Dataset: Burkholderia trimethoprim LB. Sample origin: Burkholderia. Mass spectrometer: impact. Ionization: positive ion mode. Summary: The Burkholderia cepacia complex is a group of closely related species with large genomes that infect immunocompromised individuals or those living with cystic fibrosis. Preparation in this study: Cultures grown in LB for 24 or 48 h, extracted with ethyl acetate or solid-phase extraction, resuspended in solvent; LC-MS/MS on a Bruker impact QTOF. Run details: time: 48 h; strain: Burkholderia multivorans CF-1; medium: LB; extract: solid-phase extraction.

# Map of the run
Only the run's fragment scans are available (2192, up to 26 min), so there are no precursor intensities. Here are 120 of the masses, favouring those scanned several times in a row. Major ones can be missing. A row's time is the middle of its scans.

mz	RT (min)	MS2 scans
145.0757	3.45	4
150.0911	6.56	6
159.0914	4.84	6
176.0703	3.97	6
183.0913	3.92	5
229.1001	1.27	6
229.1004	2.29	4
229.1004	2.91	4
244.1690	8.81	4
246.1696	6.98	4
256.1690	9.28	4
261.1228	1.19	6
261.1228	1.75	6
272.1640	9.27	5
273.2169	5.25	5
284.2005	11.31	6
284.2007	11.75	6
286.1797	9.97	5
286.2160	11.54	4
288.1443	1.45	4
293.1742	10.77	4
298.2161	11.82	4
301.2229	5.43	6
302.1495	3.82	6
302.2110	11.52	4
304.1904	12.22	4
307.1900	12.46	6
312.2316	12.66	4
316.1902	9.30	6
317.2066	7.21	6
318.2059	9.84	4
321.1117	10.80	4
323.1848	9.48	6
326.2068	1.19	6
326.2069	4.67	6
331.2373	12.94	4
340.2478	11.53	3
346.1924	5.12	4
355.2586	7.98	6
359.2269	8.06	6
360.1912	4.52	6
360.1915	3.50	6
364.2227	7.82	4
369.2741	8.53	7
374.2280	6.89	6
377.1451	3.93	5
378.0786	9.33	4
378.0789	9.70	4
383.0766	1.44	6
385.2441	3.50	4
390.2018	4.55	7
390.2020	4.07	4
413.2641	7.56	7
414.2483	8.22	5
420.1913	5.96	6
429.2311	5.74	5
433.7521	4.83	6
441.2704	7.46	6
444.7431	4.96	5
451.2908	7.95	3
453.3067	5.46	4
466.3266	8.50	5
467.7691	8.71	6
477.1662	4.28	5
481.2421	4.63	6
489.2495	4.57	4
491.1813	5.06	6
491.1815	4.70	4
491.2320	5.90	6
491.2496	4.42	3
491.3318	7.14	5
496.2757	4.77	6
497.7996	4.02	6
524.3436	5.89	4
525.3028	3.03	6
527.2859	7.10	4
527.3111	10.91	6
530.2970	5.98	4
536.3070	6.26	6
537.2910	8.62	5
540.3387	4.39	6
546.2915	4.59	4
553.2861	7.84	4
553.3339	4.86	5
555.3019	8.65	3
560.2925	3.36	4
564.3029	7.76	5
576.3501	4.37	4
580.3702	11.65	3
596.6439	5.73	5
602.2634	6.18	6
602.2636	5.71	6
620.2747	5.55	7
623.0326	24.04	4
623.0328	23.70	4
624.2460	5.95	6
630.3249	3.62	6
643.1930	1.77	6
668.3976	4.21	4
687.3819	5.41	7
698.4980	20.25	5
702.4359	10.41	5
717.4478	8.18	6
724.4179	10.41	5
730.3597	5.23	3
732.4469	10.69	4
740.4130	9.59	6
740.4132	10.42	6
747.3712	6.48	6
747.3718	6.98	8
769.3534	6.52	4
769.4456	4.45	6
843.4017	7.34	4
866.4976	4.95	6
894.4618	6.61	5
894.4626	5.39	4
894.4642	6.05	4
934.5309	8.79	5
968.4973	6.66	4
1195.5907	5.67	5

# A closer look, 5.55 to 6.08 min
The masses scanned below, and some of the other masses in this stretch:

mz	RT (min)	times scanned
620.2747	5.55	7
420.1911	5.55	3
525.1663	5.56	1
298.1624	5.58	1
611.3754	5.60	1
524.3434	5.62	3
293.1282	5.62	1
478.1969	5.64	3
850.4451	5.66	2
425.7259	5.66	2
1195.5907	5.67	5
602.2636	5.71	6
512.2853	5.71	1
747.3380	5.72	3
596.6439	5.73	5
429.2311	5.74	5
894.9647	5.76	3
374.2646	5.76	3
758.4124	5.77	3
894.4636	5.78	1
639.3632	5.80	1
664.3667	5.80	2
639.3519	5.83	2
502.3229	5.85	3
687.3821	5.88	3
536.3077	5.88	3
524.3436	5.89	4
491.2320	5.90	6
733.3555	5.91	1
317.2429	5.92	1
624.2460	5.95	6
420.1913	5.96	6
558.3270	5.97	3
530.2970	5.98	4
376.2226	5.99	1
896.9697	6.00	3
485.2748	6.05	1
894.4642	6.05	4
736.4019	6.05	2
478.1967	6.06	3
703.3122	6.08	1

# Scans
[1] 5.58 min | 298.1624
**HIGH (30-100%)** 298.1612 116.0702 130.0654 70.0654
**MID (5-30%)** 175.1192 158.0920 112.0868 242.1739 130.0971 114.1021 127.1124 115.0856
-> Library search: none. No confident formula. Small ions: 130.0971 C5H12N3O+, 130.0654 C9H8N+, 116.0702 C5H10NO2+, 114.1021 C5H12N3+, 112.0868 C5H10N3+, 70.0654 C4H8N+. Possible markers: 130.0654 (indole methylene), 70.0654 (proline immonium).

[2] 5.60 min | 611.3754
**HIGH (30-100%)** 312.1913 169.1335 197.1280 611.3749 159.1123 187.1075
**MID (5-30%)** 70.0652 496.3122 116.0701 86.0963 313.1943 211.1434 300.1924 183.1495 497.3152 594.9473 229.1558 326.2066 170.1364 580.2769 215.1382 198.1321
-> Tentatively CC(C)CC(NC(=O)C(NC(=O)C1CCCN1C(=O)C(N)CO)C(C)C)C(=O)NC(C(=O)N1CCCC1C(=O)O)C(C)C or a related isomer (C29H50N6O8, [M+H]+). (p = 0.52).
Fragment ions:
- 70.0652: C4H8N+
- 86.0963: C5H12N+
- 116.0701: C5H10NO2+
- 159.1123: C7H15N2O2+
- 169.1335: C9H17N2O+
- 183.1495: C10H19N2O+
- 187.1075: C8H15N2O3+
- 197.1280: C10H17N2O2+
- 211.1434: C11H19N2O2+
- 215.1382: C10H19N2O3+
- 300.1924: C14H26N3O4+
- 312.1913: C15H26N3O4+
- 326.2066: C16H28N3O4+
- 496.3122: C24H42N5O6+ (C5H9NO2 lost)
- 611.3749: precursor

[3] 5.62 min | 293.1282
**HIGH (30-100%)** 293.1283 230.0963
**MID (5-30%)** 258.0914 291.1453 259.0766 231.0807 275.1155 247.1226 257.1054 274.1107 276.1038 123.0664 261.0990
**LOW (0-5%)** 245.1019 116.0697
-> Ion C18H17N2O2+, likely [M+H]+ of C18H16N2O2; structure open. (p = 0.98).
Possible structures for C18H16N2O2 [M+H]+ (probability):
- Nc1cc(-c2ccc(-c3ccc(O)c(N)c3)cc2)ccc1O (in silico), p=0.05
- 2-amino-5-[3-(4-amino-3-hydroxyphenyl)phenyl]phenol, Nc1ccc(-c2cccc(-c3ccc(N)c(O)c3)c2)cc1O, p=0.04
- 2-amino-4-[3-(3-amino-4-hydroxyphenyl)phenyl]phenol, Nc1cc(-c2cccc(-c3ccc(O)c(N)c3)c2)ccc1O, p=0.04
- 2-amino-5-[2-(4-amino-3-hydroxyphenyl)phenyl]phenol, Nc1ccc(-c2ccccc2-c2ccc(N)c(O)c2)cc1O, p=0.03
- 2-amino-5-[4-(4-amino-3-hydroxyphenyl)phenyl]phenol, Nc1ccc(-c2ccc(-c3ccc(N)c(O)c3)cc2)cc1O, p=0.03
- not listed, p=0.81
Fragment ions:
- 116.0697: C5H10NO2+ (C13H7N lost)
- 230.0963: C17H12N+ (CH5NO2 lost)
- 231.0807: C17H11O+ (CH6N2O lost)
- 247.1226: C17H15N2+ (CH2O2 lost)
- 258.0914: C18H12NO+ (H2O + NH3 lost)
- 274.1107: C18H14N2O+•
- 293.1283: precursor

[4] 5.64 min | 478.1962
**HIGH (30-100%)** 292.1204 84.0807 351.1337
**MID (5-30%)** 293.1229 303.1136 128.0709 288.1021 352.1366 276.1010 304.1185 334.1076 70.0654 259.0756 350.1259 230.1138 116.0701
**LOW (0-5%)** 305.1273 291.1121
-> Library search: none. No confident formula. Small ions: 128.0709 C6H10NO2+, 116.0701 C5H10NO2+, 84.0807 C5H10N+, 70.0654 C4H8N+. Possible markers: 84.0807 (lysine or pipecolate immonium).

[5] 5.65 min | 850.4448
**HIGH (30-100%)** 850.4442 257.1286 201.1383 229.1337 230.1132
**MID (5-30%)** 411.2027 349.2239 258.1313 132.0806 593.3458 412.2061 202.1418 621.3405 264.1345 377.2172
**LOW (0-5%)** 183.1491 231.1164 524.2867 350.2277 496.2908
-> Tentative composition C42H60N9O10+. (p = 0.59).
Fragment ions:
- 132.0806: C9H10N+
- 183.1491: C10H19N2O+
- 201.1383: C13H17N2+
- 229.1337: C14H17N2O+
- 230.1132: C9H16N3O4+
- 257.1286: C15H17N2O2+
- 264.1345: C13H18N3O3+
- 349.2239: C18H29N4O3+
- 850.4442: precursor

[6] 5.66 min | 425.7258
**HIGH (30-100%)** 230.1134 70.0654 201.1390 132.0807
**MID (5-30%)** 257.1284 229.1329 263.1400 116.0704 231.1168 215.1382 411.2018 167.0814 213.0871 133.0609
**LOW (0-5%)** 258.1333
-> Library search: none. No confident formula. Small ions: 167.0814 C8H11N2O2+, 132.0807 C9H10N+, 116.0704 C5H10NO2+, 70.0654 C4H8N+. Possible markers: 70.0654 (proline immonium).

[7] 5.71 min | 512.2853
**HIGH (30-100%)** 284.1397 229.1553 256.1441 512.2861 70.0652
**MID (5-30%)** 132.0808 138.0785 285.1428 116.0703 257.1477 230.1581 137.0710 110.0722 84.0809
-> Ion C27H38N5O5+, likely [M+H]+ of C27H37N5O5; structure open. (p = 0.71).
Fragment ions:
- 70.0652: C4H8N+
- 84.0809: C5H10N+
- 116.0703: C5H10NO2+
- 132.0808: C9H10N+
- 137.0710: C7H9N2O+
- 138.0785: C7H10N2O+•
- 229.1553: C11H21N2O3+
- 256.1441: C15H18N3O+
- 284.1397: C16H18N3O2+
- 512.2861: precursor

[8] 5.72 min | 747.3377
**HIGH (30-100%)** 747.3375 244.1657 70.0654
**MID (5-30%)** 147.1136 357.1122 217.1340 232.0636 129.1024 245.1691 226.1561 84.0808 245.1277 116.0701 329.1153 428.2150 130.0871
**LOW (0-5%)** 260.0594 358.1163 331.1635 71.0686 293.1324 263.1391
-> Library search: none. No confident formula. Small ions: 129.1024 C6H13N2O+, 116.0701 C5H10NO2+, 84.0808 C5H10N+, 70.0654 C4H8N+. Possible markers: 70.0654 (proline immonium).

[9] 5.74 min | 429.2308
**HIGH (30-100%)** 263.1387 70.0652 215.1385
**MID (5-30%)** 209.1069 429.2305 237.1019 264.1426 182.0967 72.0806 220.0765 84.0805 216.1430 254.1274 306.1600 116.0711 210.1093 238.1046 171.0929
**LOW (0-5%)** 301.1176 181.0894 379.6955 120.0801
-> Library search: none. No confident formula. Small ions: 84.0805 C5H10N+, 72.0806 C4H10N+, 70.0652 C4H8N+. Possible markers: 70.0652 (proline immonium).

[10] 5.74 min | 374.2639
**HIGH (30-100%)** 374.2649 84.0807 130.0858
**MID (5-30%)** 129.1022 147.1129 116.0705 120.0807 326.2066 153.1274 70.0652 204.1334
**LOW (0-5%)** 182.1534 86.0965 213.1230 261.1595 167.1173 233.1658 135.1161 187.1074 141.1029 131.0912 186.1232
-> Ion C18H36N3O5+, likely [M+H]+ of C18H35N3O5; structure open. (p = 0.93).
Possible structures for C18H35N3O5 [M+H]+ (probability):
- CCCCCCCC(O)CC(=O)NCC(=O)NC(CCCCN)C(=O)O (in silico), p=0.19
- not listed, p=0.81
Fragment ions:
- 70.0652: C4H8N+
- 84.0807: C5H10N+
- 86.0965: C5H12N+
- 116.0705: C5H10NO2+
- 120.0807: C8H10N+
- 129.1022: C6H13N2O+
- 130.0858: C6H12NO2+
- 135.1161: C10H15+
- 141.1029: C7H13N2O+
- 147.1129: C6H15N2O2+
- 153.1274: C10H17O+
- 167.1173: C9H15N2O+
- 182.1534: C11H20NO+ (C7H16N2O4 lost)
- 186.1232: C8H16N3O2+ (C10H20O3 lost)
- 187.1074: C8H15N2O3+ (C10H21NO2 lost)
- 204.1334: C8H18N3O3+ (C10H18O2 lost)
- 213.1230: C10H17N2O3+ (C8H19NO2 lost)
- 261.1595: C15H21N2O2+
- 326.2066: C16H28N3O4+
- 374.2649: precursor

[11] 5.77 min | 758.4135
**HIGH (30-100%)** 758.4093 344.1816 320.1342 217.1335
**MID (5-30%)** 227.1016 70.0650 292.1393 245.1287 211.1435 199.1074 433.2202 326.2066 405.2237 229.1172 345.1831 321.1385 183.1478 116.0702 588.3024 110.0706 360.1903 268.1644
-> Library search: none. No confident formula. Small ions: 116.0702 C5H10NO2+, 70.0650 C4H8N+. Possible markers: 70.0650 (proline immonium).

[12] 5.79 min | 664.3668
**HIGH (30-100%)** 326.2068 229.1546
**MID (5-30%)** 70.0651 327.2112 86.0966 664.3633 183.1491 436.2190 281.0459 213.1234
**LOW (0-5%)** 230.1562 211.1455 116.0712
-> Ion C31H50N7O9+, likely [M+H]+ of C31H49N7O9; structure open. (p = 0.93).
Fragment ions:
- 70.0651: C4H8N+
- 86.0966: C5H12N+
- 116.0712: C5H10NO2+
- 183.1491: C10H19N2O+
- 213.1234: C10H17N2O3+
- 229.1546: C11H21N2O3+
- 326.2068: C16H28N3O4+
- 436.2190: C20H30N5O6+
- 664.3633: precursor

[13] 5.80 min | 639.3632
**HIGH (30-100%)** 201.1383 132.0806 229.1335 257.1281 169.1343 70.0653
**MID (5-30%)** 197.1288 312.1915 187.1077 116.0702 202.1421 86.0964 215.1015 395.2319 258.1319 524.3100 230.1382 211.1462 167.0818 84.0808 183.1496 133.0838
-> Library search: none. No confident formula. Small ions: 167.0818 C8H11N2O2+, 132.0806 C9H10N+, 116.0702 C5H10NO2+, 86.0964 C5H12N+, 84.0808 C5H10N+, 70.0653 C4H8N+. Possible markers: 70.0653 (proline immonium).

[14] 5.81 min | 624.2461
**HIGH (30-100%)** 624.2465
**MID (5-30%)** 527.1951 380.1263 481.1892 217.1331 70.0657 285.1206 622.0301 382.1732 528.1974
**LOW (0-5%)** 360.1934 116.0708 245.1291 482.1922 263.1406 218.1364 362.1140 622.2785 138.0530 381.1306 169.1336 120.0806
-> Ion C29H39N5NaO7S+, likely [M+Na]+ of C29H39N5O7S; structure open. (p = 0.97).
Possible structures for C29H39N5O7S [M+Na]+ (probability):
- CSCCC(NC(=O)C1CCC(=O)N1)C(=O)N1CCCC1C(=O)NC(Cc1ccccc1)C(=O)N1CCCC1C(=O)O (in silico), p=0.15
- not listed, p=0.85
Fragment ions:
- 70.0657: C4H8N+
- 116.0708: C5H10NO2+
- 120.0806: C8H10N+
- 138.0530: C5H9NNaO2+
- 169.1336: C9H17N2O+
- 217.1331: C13H17N2O+
- 263.1406: C17H20NaO+
- 285.1206: C14H18N2NaO3+
- 481.1892: C25H29N4O4S+ (C4H10NNaO3 lost)
- 527.1951: C26H31N4O6S+ (C3H8NNaO lost)
- 624.2465: precursor

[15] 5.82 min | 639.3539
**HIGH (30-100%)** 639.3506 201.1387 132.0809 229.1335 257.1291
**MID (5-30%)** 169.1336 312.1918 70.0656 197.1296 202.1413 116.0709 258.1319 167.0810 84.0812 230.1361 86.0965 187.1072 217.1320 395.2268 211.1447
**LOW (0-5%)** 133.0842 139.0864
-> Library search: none. No confident formula. Small ions: 169.1336 C9H17N2O+, 167.0810 C8H11N2O2+, 132.0809 C9H10N+, 116.0709 C5H10NO2+, 86.0965 C5H12N+.

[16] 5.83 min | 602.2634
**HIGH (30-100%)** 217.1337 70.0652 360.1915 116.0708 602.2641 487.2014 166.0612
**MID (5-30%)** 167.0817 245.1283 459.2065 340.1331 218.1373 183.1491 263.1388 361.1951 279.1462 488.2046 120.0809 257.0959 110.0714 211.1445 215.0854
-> Ion C29H40N5O7S+, likely [M+H]+ of C29H39N5O7S; structure open. (p = 0.99).
Possible structures for C29H39N5O7S [M+H]+ (probability):
- CSCCC(NC(=O)C1CCC(=O)N1)C(=O)N1CCCC1C(=O)NC(Cc1ccccc1)C(=O)N1CCCC1C(=O)O (in silico), p=0.17
- not listed, p=0.83
Fragment ions:
- 70.0652: C4H8N+
- 110.0714: C5H8N3+
- 116.0708: C5H10NO2+
- 120.0809: C8H10N+
- 166.0612: C7H8N3O2+
- 167.0817: C8H11N2O2+
- 183.1491: C10H19N2O+
- 211.1445: C11H19N2O2+
- 217.1337: C13H17N2O+
- 245.1283: C14H17N2O2+
- 263.1388: C14H19N2O3+
- 279.1462: C15H21NO4+•
- 340.1331: C15H22N3O4S+
- 459.2065: C23H31N4O4S+ (C6H9NO3 lost)
- 487.2014: C24H31N4O5S+ (C5H9NO2 lost)
- 602.2641: precursor

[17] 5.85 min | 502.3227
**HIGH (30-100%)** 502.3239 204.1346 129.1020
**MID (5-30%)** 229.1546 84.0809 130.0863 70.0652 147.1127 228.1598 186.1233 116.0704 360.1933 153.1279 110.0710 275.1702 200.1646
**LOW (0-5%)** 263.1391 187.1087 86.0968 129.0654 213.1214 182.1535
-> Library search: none. Formula candidates: C23H44N5O7+, score 0.20. Small ions: 147.1127 C6H15N2O2+, 130.0863 C6H12NO2+, 129.1020 C6H13N2O+, 129.0654 C5H9N2O2+, 116.0704 C5H10NO2+, 110.0710 C5H8N3+, 86.0968 C5H12N+, 84.0809 C5H10N+, 70.0652 C4H8N+. Possible markers: 110.0710 (histidine immonium), 84.0809 (lysine or pipecolate immonium), 70.0652 (proline immonium).

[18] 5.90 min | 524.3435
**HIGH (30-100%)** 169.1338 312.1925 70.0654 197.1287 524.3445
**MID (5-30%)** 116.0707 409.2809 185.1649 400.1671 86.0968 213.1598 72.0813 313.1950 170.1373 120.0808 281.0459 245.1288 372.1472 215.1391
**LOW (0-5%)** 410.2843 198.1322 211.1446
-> Tentatively CC(C)CC(NC(=O)C(N)C(C)C)C(=O)N1CCCC1C(=O)NC(C(=O)N1CCCC1C(=O)O)C(C)C or a related isomer (C26H45N5O6, [M+H]+). (p = 0.53). Class: Polypeptides.
Possible structures for C26H45N5O6 [M+H]+ (probability):
- CC(C)CC(NC(=O)C(N)C(C)C)C(=O)N1CCCC1C(=O)NC(C(=O)N1CCCC1C(=O)O)C(C)C, p=0.41
- CCC(C)C(NC(=O)C(N)C(C)C)C(=O)N1CCCC1C(=O)NC(C(=O)N1CCCC1C(=O)O)C(C)C (in silico), p=0.03
- not listed, p=0.56
Fragment ions:
- 70.0654: C4H8N+
- 72.0813: C4H10N+
- 86.0968: C5H12N+
- 116.0707: C5H10NO2+
- 120.0808: C8H10N+
- 169.1338: C9H17N2O+
- 185.1649: C10H21N2O+
- 197.1287: C10H17N2O2+
- 211.1446: C11H19N2O2+
- 213.1598: C11H21N2O2+
- 215.1391: C10H19N2O3+
- 245.1288: C14H17N2O2+
- 312.1925: C17H28O5+•
- 409.2809: C21H37N4O4+ (C5H9NO2 lost)
- 524.3445: precursor

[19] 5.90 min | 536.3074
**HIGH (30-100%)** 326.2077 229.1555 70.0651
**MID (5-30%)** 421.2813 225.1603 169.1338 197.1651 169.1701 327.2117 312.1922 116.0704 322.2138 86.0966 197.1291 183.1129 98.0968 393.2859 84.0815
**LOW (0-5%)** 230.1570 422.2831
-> Ion C26H42N5O7+, likely [M+H]+ of C26H41N5O7; structure open. (p = 0.96).
Fragment ions:
- 70.0651: C4H8N+
- 84.0815: C5H10N+
- 86.0966: C5H12N+
- 98.0968: C6H12N+
- 116.0704: C5H10NO2+
- 169.1338: C9H17N2O+
- 169.1701: C10H21N2+
- 183.1129: C9H15N2O2+
- 197.1291: C10H17N2O2+
- 197.1651: C11H21N2O+
- 225.1603: C12H21N2O2+
- 312.1922: C15H26N3O4+
- 326.2077: C16H28N3O4+
- 393.2859: C21H37N4O3+ (C5H5NO4 lost)
- 421.2813: C22H37N4O4+ (C4H5NO3 lost)

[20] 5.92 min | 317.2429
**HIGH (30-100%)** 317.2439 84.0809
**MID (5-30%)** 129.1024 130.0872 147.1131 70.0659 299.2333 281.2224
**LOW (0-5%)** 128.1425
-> Ion C16H33N2O4+, likely [M+H]+ of C16H32N2O4; structure open. (p = 1.00).
Possible structures for C16H32N2O4 [M+H]+ (probability):
- 3-hydroxydecanoyl lysine, CCCCCCCC(O)CC(=O)NC(CCCCN)C(=O)O (in silico), p=0.07
- 3-hydroxyundecanoyl ornithine, CCCCCCCCC(O)CC(=O)NC(CCCN)C(=O)O, p=0.07
- not listed, p=0.86
Fragment ions:
- 70.0659: C4H8N+
- 84.0809: C5H10N+
- 128.1425: C8H18N+ (C8H15NO4 lost)
- 129.1024: C6H13N2O+ (C10H20O3 lost)
- 147.1131: C6H15N2O2+ (C10H18O2 lost)
- 281.2224: C16H29N2O2+ (2 H2O lost)
- 299.2333: C16H31N2O3+ (H2O lost)
- 317.2439: precursor

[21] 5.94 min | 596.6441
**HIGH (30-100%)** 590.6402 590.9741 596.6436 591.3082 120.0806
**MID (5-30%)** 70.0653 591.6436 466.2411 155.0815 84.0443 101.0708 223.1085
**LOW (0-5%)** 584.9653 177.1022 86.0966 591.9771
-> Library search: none. No confident formula. Small ions: 155.0815 C7H11N2O2+, 120.0806 C8H10N+, 101.0708 C4H9N2O+, 84.0443 C4H6NO+, 70.0653 C4H8N+. Possible markers: 120.0806 (phenylalanine immonium), 70.0653 (proline immonium).

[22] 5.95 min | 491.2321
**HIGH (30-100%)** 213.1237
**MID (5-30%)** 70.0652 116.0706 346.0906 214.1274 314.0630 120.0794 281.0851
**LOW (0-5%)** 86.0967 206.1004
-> Ion C24H35N4O5S+, likely [M+H]+ of C24H34N4O5S; structure open. (p = 0.98).
Possible structures for C24H34N4O5S [M+H]+ (probability):
- CSCCC(N)C(=O)NC(Cc1ccccc1)C(=O)N1CCCC1C(=O)N1CCCC1C(=O)O (in silico), p=0.21
- not listed, p=0.79
Fragment ions:
- 70.0652: C4H8N+
- 86.0967: C5H12N+
- 116.0706: C5H10NO2+
- 213.1237: C10H17N2O3+

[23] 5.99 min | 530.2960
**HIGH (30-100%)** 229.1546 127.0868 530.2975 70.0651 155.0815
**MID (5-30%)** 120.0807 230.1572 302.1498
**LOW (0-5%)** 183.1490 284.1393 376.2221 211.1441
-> Ion C27H40N5O6+, likely [M+H]+ of C27H39N5O6; structure open. (p = 1.00).
Possible structures for C27H39N5O6 [M+H]+ (probability):
- CCC(C)C(NC(=O)C1CCCN1C(=O)C(Cc1ccccc1)NC(=O)C1CCCN1C(=O)CN)C(=O)O, p=0.49
- CC(C)CC(NC(=O)C1CCCN1C(=O)C(Cc1ccccc1)NC(=O)C1CCCN1C(=O)CN)C(=O)O, p=0.21
- not listed, p=0.30
Fragment ions:
- 70.0651: C4H8N+
- 120.0807: C8H10N+
- 127.0868: C6H11N2O+
- 155.0815: C7H11N2O2+
- 183.1490: C10H19N2O+
- 211.1441: C11H19N2O2+
- 229.1546: C11H21N2O3+
- 284.1393: C16H18N3O2+
- 302.1498: C16H20N3O3+
- 376.2221: C20H30N3O4+ (C7H10N2O2 lost)
- 530.2975: precursor

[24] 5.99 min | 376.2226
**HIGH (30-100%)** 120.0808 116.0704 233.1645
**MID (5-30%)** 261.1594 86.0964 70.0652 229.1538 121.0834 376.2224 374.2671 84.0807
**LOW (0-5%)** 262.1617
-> Tentatively Leu-Phe-Pro, CC(C)CC(N)C(=O)NC(Cc1ccccc1)C(=O)N1CCCC1C(=O)O or a related isomer (C20H29N3O4, [M+H]+). (p = 0.52).
Possible structures for C20H29N3O4 [M+H]+ (probability):
- Leu-Phe-Pro, CC(C)CC(N)C(=O)NC(Cc1ccccc1)C(=O)N1CCCC1C(=O)O, p=0.25
- Ile-Phe-Pro, CCC(C)C(N)C(=O)NC(Cc1ccccc1)C(=O)N1CCCC1C(=O)O, p=0.09
- Phe-Leu-Pro, CC(C)CC(NC(=O)C(N)Cc1ccccc1)C(=O)N1CCCC1C(=O)O, p=0.04
- Phe-Ile-Pro, CCC(C)C(NC(=O)C(N)Cc1ccccc1)C(=O)N1CCCC1C(=O)O, p=0.04
- not listed, p=0.58
Fragment ions:
- 70.0652: C4H8N+
- 84.0807: C5H10N+
- 86.0964: C5H12N+
- 116.0704: C5H10NO2+
- 120.0808: C8H10N+
- 229.1538: C11H21N2O3+ (C9H9NO lost)
- 233.1645: C14H21N2O+ (C6H9NO3 lost)
- 261.1594: C15H21N2O2+ (C5H9NO2 lost)
- 376.2224: precursor

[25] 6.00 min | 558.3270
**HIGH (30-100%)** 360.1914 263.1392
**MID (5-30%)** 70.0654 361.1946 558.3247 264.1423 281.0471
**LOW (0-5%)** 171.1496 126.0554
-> Likely CC(C)C(N)C(=O)NC(C(=O)N1CCCC1C(=O)N1CCCC1C(=O)NC(Cc1ccccc1)C(=O)O)C(C)C or a close isomer (C29H43N5O6, [M+H]+). (p = 0.79). Class: Polypeptides.
Fragment ions:
- 70.0654: C4H8N+
- 126.0554: C6H8NO2+
- 171.1496: C9H19N2O+
- 263.1392: C14H19N2O3+
- 360.1914: C19H26N3O4+ (C10H18N2O2 lost)
- 558.3247: precursor

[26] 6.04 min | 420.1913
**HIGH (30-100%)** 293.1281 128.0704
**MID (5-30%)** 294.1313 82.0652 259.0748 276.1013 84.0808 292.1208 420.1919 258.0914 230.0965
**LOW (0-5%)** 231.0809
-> Ion C24H26N3O4+, likely [M+H]+ of C24H25N3O4; structure open. (p = 0.89).
Fragment ions:
- 82.0652: C5H8N+
- 84.0808: C5H10N+
- 128.0704: C6H10NO2+
- 230.0965: C17H12N+ (C7H14N2O4 lost)
- 231.0809: C17H11O+ (C7H15N3O3 lost)
- 258.0914: C18H12NO+ (C6H14N2O3 lost)
- 259.0748: C18H11O2+ (C6H15N3O2 lost)
- 276.1013: C18H14NO2+ (C6H12N2O2 lost)
- 292.1208: C18H16N2O2+•
- 293.1281: C18H17N2O2+ (C6H9NO2 lost)
- 420.1919: precursor

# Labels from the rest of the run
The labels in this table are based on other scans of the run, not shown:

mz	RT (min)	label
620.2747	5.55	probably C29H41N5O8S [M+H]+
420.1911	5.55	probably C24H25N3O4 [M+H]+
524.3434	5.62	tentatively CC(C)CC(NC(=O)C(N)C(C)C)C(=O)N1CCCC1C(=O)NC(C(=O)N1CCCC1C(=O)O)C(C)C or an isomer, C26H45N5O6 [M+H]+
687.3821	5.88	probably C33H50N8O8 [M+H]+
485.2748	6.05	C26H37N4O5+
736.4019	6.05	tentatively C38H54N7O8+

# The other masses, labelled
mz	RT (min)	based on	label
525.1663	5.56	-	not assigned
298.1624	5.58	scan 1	not assigned
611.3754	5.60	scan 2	tentatively CC(C)CC(NC(=O)C(NC(=O)C1CCCN1C(=O)C(N)CO)C(C)C)C(=O)NC(C(=O)N1CCCC1C(=O)O)C(C)C or an isomer, C29H50N6O8 [M+H]+
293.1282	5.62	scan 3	probably C18H16N2O2 [M+H]+
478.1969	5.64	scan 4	not assigned
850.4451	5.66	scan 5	tentatively C42H60N9O10+
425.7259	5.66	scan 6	not assigned
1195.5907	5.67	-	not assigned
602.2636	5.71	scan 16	probably C29H39N5O7S [M+H]+
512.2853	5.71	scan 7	probably C27H37N5O5 [M+H]+
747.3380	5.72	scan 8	not assigned
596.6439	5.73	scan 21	not assigned
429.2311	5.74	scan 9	not assigned
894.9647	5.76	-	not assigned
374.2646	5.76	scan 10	probably C18H35N3O5 [M+H]+
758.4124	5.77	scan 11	not assigned
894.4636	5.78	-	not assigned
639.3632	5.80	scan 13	not assigned
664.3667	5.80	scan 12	probably C31H49N7O9 [M+H]+
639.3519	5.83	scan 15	not assigned
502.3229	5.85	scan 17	not assigned
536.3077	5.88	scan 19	probably C26H41N5O7 [M+H]+
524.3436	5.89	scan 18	tentatively CC(C)CC(NC(=O)C(N)C(C)C)C(=O)N1CCCC1C(=O)NC(C(=O)N1CCCC1C(=O)O)C(C)C or an isomer, C26H45N5O6 [M+H]+
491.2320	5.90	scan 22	probably C24H34N4O5S [M+H]+
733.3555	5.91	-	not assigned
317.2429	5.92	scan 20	probably C16H32N2O4 [M+H]+
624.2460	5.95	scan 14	probably C29H39N5O7S [M+Na]+
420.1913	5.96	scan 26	probably C24H25N3O4 [M+H]+
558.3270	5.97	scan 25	likely CC(C)C(N)C(=O)NC(C(=O)N1CCCC1C(=O)N1CCCC1C(=O)NC(Cc1ccccc1)C(=O)O)C(C)C or an isomer, C29H43N5O6 [M+H]+
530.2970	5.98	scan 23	probably C27H39N5O6 [M+H]+
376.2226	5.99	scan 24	tentatively Leu-Phe-Pro or an isomer, C20H29N3O4 [M+H]+
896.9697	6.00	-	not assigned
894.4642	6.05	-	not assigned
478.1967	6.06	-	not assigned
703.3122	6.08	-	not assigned